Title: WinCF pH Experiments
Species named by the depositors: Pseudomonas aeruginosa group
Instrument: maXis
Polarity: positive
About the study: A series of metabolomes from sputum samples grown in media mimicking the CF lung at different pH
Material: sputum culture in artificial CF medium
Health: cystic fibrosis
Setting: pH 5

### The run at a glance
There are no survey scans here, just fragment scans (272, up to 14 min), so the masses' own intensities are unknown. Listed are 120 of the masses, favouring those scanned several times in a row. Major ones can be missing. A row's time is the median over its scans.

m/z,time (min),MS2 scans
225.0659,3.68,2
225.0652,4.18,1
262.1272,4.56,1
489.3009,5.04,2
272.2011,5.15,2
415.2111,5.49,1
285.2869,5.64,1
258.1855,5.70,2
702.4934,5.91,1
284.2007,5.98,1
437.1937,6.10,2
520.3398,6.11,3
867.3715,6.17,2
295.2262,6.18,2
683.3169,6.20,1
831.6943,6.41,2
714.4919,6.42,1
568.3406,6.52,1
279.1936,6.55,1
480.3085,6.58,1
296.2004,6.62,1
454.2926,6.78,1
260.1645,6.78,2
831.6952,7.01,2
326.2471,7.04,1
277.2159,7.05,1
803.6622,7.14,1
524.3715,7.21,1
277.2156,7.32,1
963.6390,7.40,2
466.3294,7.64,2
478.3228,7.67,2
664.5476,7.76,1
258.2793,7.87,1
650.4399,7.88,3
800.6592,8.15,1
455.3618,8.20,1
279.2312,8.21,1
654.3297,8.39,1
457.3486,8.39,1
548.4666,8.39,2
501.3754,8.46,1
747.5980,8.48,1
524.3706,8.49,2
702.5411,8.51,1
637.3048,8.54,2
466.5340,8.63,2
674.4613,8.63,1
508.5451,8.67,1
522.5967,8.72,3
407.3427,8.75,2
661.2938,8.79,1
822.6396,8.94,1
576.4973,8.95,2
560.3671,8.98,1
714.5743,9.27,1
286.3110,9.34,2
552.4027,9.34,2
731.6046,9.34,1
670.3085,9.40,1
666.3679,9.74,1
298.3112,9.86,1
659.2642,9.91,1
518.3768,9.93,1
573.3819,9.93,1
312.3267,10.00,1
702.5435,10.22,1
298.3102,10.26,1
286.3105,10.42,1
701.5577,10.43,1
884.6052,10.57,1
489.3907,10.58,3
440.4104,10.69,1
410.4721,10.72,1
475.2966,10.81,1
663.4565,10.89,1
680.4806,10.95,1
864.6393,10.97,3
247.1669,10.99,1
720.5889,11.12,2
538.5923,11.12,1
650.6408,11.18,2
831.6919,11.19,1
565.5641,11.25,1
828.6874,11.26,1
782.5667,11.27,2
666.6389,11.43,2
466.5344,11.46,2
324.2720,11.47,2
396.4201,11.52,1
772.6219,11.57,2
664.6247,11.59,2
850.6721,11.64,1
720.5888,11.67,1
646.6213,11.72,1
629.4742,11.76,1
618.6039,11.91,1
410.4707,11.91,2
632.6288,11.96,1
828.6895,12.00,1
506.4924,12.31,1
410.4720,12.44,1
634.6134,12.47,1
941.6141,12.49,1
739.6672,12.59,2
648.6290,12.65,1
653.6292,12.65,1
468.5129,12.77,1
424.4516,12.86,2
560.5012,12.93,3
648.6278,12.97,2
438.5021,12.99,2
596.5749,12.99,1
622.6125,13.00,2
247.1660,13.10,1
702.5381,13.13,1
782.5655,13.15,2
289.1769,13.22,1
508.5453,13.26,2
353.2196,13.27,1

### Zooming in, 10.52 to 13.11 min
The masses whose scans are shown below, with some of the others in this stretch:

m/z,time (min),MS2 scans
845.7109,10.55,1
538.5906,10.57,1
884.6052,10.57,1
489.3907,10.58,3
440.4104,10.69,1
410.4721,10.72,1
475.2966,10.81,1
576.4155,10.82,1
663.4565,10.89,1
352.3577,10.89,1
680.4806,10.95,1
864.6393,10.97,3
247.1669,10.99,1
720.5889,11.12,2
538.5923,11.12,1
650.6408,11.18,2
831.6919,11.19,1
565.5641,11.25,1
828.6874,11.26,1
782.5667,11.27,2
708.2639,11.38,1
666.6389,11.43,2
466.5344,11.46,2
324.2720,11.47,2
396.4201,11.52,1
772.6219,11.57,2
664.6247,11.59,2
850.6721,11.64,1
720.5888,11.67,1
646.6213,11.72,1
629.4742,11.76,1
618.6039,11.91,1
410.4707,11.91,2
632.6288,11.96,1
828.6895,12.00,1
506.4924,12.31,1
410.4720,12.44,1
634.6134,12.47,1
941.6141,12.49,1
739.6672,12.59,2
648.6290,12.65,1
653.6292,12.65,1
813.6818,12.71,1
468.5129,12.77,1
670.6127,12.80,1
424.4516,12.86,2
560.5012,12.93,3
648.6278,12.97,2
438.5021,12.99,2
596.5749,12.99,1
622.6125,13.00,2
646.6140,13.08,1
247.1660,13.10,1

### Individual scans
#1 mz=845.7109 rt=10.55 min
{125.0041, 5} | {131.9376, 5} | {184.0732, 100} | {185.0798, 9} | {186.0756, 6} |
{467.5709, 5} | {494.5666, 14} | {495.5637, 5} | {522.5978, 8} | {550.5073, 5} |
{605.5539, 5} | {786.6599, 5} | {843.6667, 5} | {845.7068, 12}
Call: Ion formula probably C48H98N2O7P+. Likely class: Glycerophospholipids.
Fragment ions: 845.7068 precursor; 522.5978 C36H76N+; 495.5637 C33H71N2+; 494.5666 C34H72N+; 185.0798 C9H13O4+; 184.0732 C5H15NO4P+

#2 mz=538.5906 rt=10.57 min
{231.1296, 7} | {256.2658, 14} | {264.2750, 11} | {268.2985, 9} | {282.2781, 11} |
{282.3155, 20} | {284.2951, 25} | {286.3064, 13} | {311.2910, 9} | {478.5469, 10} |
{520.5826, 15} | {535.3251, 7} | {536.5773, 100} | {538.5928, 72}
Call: Ion formula probably C36H76NO+.

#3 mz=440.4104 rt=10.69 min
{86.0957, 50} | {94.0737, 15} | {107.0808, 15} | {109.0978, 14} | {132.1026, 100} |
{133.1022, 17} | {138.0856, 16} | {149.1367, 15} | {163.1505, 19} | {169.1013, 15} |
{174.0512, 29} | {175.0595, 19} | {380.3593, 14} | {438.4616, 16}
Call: Ion formula probably C27H54NO3+. Much of the strong signal is not assigned to this ion.

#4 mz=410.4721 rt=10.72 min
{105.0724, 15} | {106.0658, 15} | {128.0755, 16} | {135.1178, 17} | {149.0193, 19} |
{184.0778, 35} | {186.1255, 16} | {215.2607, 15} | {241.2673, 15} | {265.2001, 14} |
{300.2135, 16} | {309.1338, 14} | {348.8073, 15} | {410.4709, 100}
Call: Ion formula probably C28H60N+. This scan alone may not settle the call. Much of the strong signal is not assigned to this ion.

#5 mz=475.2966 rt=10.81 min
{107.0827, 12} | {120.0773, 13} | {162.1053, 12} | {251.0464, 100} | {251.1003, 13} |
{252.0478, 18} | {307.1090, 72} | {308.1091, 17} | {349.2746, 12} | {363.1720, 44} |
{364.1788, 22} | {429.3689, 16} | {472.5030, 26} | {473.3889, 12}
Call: Ion formula probably C28H44O4P+. Likely class: Organic phosphoric acids and derivatives.
Fragment ions: 364.1788 C20H29O4P+•; 363.1720 C20H28O4P+; 307.1090 C16H20O4P+; 251.0464 C12H12O4P+
Chance of each structure for C28H43O4P [M+H]+: CC(C)(C)CC(C)(C)c1ccc(OP(=O)(O)Oc2ccc(C(C)(C)CC(C)(C)C)cc2)cc1: 0.29; bis(4-tert-butylphenyl) 2-ethylhexyl phosphate, CCCCC(CC)COP(=O)(Oc1ccc(C(C)(C)C)cc1)Oc1ccc(C(C)(C)C)cc1: 0.12; bis(2,4-ditert-butylphenyl) hydrogen phosphate, CC(C)(C)c1ccc(OP(=O)(O)Oc2ccc(C(C)(C)C)cc2C(C)(C)C)c(C(C)(C)C)c1: 0.08; other: 0.51

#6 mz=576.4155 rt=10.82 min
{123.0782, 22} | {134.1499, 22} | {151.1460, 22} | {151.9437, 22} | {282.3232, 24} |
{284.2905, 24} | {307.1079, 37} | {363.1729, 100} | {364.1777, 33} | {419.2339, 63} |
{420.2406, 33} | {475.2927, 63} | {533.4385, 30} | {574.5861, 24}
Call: Unknown.

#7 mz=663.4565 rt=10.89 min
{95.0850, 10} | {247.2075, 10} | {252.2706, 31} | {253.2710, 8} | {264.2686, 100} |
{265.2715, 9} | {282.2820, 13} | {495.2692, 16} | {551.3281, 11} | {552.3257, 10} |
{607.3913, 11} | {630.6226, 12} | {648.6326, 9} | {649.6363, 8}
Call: Ion formula C42H64O4P+; adduct and structure open. This scan alone may not settle the call. Much of the strong signal is not assigned to this ion.

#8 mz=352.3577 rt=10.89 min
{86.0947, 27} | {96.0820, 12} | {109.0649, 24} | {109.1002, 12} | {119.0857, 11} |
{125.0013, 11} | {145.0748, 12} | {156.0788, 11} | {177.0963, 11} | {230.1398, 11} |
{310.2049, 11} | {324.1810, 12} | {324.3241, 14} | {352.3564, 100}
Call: By mass alone: 119.0857 C9H11+.

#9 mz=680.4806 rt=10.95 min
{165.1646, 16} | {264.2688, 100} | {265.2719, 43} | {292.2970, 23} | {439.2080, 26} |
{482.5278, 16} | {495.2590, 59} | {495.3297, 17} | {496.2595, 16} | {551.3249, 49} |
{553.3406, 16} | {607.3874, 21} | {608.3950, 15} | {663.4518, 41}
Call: Ion formula probably C42H67NO4P+. This scan alone may not settle the call.

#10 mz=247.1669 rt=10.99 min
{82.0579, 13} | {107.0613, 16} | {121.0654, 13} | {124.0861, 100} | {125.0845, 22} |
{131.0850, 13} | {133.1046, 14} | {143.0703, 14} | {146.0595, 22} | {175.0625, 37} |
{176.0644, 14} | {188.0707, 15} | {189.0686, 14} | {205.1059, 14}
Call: Ion formula probably C12H19N6+. The call may need more than this one scan. Much of the strong signal is not assigned to this ion.

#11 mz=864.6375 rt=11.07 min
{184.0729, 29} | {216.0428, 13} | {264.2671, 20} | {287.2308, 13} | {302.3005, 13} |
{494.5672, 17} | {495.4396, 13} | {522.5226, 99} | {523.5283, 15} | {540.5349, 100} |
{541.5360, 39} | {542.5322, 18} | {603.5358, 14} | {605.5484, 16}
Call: Probably Hex2Cer 34:0;O2, C46H89NO13, as [M+H]+.
Fragment ions: 605.5484 C39H73O4+; 540.5349 C34H70NO3+; 522.5226 C34H68NO2+; 495.4396 C31H59O4+; 494.5672 C34H72N+; 264.2671 C18H34N+

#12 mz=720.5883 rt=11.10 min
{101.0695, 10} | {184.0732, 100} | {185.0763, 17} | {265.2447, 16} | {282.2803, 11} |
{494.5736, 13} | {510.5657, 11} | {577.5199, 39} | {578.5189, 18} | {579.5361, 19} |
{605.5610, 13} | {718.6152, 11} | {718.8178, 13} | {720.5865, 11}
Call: Lipid: PC O-32:0 (C40H82NO7P, [M+H]+).
Fragment ions: 720.5865 precursor; 605.5610 C36H78O4P+; 579.5361 C37H71O4+; 577.5199 C37H69O4+; 282.2803 C18H36NO+; 184.0732 C5H15NO4P+

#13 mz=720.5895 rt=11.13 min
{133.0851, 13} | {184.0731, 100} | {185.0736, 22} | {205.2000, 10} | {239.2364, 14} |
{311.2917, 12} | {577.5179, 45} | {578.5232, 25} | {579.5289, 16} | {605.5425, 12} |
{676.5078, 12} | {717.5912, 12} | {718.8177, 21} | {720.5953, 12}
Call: Level 3: PC O-32:0 | C40H82NO7P | [M+H]+.
Fragment ions: 720.5953 precursor; 578.5232 C33H73NO4P+; 577.5179 C37H69O4+; 239.2364 C16H31O+; 184.0731 C5H15NO4P+

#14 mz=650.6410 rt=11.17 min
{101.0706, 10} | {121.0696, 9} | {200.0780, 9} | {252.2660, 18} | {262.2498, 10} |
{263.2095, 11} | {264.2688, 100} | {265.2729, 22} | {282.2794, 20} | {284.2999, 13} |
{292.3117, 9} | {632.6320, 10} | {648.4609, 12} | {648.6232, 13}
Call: Lipid: Cer 18:1;O2/24:0 (C42H83NO3, [M+H]+).
Fragment ions: 632.6320 C42H82NO2+; 282.2794 C18H36NO+; 264.2688 C18H34N+

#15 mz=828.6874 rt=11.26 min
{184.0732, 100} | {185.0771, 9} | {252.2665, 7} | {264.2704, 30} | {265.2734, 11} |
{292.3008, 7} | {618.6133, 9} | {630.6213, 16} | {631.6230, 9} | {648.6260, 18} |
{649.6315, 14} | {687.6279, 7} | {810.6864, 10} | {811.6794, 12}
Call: ether phosphatidylcholine; PC O-40:2; C48H94NO7P; [M+H]+.
Fragment ions: 687.6279 C45H83O4+; 649.6315 C46H81O+; 648.6260 C42H82NO3+; 292.3008 C20H38N+; 184.0732 C5H15NO4P+

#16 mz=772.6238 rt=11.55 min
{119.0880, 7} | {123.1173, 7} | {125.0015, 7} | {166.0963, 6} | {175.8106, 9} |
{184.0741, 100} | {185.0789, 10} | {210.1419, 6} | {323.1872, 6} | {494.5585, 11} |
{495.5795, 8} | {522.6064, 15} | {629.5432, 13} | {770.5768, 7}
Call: Lipid: PC O-36:2 (C44H86NO7P, [M+H]+).
Fragment ions: 184.0741 C5H15NO4P+; 123.1173 C9H15+

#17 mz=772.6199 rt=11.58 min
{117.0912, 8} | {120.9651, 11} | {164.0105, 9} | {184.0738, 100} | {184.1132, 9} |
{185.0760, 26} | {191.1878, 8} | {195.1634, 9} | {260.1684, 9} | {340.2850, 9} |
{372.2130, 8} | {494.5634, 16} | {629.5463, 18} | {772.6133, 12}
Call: Level 3: PC O-36:2 | C44H86NO7P | [M+H]+.
Fragment ions: 772.6133 precursor; 629.5463 C41H73O4+; 494.5634 C34H72N+; 372.2130 C15H35NO7P+; 340.2850 C20H38NO3+; 184.0738 C5H15NO4P+; 164.0105 C4H7NO4P+; 117.0912 C6H13O2+

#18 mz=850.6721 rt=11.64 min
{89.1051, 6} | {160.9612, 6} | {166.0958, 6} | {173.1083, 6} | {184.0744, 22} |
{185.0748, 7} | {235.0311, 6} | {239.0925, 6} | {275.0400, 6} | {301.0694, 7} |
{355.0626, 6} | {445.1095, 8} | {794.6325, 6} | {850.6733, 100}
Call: ether phosphatidylcholine; PC O-42:5; C50H92NO7P; [M+H]+.

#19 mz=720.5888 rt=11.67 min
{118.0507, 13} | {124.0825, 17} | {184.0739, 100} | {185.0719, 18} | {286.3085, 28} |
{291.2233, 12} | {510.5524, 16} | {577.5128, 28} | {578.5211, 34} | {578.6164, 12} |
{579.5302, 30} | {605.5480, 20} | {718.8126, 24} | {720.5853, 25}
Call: Lipid: PC O-32:0 (C40H82NO7P, [M+H]+).
Fragment ions: 720.5853 precursor; 605.5480 C39H73O4+; 579.5302 C37H71O4+; 286.3085 C18H40NO+; 184.0739 C5H15NO4P+; 118.0507 C4H8NO3+

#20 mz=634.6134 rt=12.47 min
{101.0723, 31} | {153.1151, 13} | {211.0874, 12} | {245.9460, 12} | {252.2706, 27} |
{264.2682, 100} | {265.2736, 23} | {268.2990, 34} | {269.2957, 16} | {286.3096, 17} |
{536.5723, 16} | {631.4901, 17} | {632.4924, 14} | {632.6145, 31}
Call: ceramide; Cer 18:1;O2/23:1; C41H79NO3; [M+H]+.
Fragment ions: 536.5723 C36H74NO+; 286.3096 C18H40NO+; 268.2990 C18H38N+; 264.2682 C18H34N+

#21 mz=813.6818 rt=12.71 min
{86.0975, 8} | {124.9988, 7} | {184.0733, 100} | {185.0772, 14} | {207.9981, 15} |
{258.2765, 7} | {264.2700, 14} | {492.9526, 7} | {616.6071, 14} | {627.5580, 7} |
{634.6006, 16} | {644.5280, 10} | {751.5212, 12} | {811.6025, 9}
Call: Ion C47H94N2O6P+, likely [M+H]+ of C47H93N2O6P; structure open.
Fragment ions: 264.2700 C18H34N+; 184.0733 C5H15NO4P+

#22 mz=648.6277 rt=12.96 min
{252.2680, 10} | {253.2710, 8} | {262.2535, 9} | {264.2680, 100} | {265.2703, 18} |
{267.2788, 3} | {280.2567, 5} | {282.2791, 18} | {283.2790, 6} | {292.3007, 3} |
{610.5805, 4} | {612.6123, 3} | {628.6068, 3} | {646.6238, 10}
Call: Cer 18:1;O2/24:1, C42H81NO3, [M+H]+; ceramide by its class-specific fragments.
Fragment ions: 282.2791 C18H36NO+; 264.2680 C18H34N+; 262.2535 C18H32N+; 252.2680 C17H34N+

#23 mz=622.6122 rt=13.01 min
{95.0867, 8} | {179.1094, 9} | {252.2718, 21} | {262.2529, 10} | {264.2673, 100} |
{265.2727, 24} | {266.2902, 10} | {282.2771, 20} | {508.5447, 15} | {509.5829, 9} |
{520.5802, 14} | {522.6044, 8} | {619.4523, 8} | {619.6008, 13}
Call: [M+H]+ of Cer 18:1;O2/22:0, C40H79NO3 (rule-based lipid annotation). Double-bond positions are not determined.
Fragment ions: 520.5802 C36H74N+; 508.5447 C34H70NO+; 282.2771 C18H36NO+; 264.2673 C18H34N+; 262.2529 C18H32N+

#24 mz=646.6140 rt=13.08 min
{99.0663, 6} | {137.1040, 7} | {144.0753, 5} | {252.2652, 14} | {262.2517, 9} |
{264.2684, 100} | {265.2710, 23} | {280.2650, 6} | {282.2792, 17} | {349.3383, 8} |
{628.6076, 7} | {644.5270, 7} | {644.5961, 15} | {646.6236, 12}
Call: Cer 18:1;O2/24:2, C42H79NO3, [M+H]+; ceramide by its class-specific fragments.
Fragment ions: 282.2792 C18H36NO+; 280.2650 C18H34NO+; 264.2684 C18H34N+; 262.2517 C18H32N+

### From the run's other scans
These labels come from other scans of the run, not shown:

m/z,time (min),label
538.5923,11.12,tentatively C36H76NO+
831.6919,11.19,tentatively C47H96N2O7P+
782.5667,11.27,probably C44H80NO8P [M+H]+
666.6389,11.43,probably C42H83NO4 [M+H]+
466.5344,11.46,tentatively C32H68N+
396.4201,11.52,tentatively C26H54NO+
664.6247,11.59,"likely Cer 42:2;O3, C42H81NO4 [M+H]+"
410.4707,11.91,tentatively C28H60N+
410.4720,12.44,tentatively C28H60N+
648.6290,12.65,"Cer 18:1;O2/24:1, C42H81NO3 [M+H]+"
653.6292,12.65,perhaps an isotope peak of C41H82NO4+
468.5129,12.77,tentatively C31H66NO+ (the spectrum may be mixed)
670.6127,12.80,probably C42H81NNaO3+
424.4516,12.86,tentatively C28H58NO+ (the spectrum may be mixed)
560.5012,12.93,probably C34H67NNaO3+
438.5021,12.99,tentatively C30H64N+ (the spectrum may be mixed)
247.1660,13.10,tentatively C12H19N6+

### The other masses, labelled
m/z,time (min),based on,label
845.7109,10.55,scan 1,tentatively C48H98N2O7P+
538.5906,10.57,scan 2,tentatively C36H76NO+
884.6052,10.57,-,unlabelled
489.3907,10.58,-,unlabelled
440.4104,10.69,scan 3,tentatively C27H54NO3+ (the spectrum may be mixed)
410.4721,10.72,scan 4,tentatively C28H60N+ (the spectrum may be mixed)
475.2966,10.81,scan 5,tentatively C28H44O4P+
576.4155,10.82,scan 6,unlabelled
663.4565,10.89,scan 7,probably C42H64O4P+ (the spectrum may be mixed)
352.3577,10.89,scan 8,unlabelled
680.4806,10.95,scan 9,tentatively C42H67NO4P+
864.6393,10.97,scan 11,"likely Hex2Cer 34:0;O2, C46H89NO13 [M+H]+"
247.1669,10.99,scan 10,tentatively C12H19N6+ (the spectrum may be mixed)
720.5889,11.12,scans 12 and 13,"PC O-32:0, C40H82NO7P [M+H]+"
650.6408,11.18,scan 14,"Cer 18:1;O2/24:0, C42H83NO3 [M+H]+"
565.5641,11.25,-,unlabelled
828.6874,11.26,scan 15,"PC O-40:2, C48H94NO7P [M+H]+"
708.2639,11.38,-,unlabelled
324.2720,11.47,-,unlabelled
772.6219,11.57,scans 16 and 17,"PC O-36:2, C44H86NO7P [M+H]+"
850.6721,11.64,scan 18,"PC O-42:5, C50H92NO7P [M+H]+"
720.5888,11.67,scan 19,"PC O-32:0, C40H82NO7P [M+H]+"
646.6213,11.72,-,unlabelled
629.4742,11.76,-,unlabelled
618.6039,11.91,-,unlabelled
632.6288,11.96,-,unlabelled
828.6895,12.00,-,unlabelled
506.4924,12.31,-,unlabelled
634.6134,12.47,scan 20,"Cer 18:1;O2/23:1, C41H79NO3 [M+H]+"
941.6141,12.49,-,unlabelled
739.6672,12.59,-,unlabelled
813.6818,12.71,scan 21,probably C47H93N2O6P [M+H]+
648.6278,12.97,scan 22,"Cer 18:1;O2/24:1, C42H81NO3 [M+H]+"
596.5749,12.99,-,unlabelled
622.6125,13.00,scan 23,"Cer 18:1;O2/22:0, C40H79NO3 [M+H]+"
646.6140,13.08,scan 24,"Cer 18:1;O2/24:2, C42H79NO3 [M+H]+"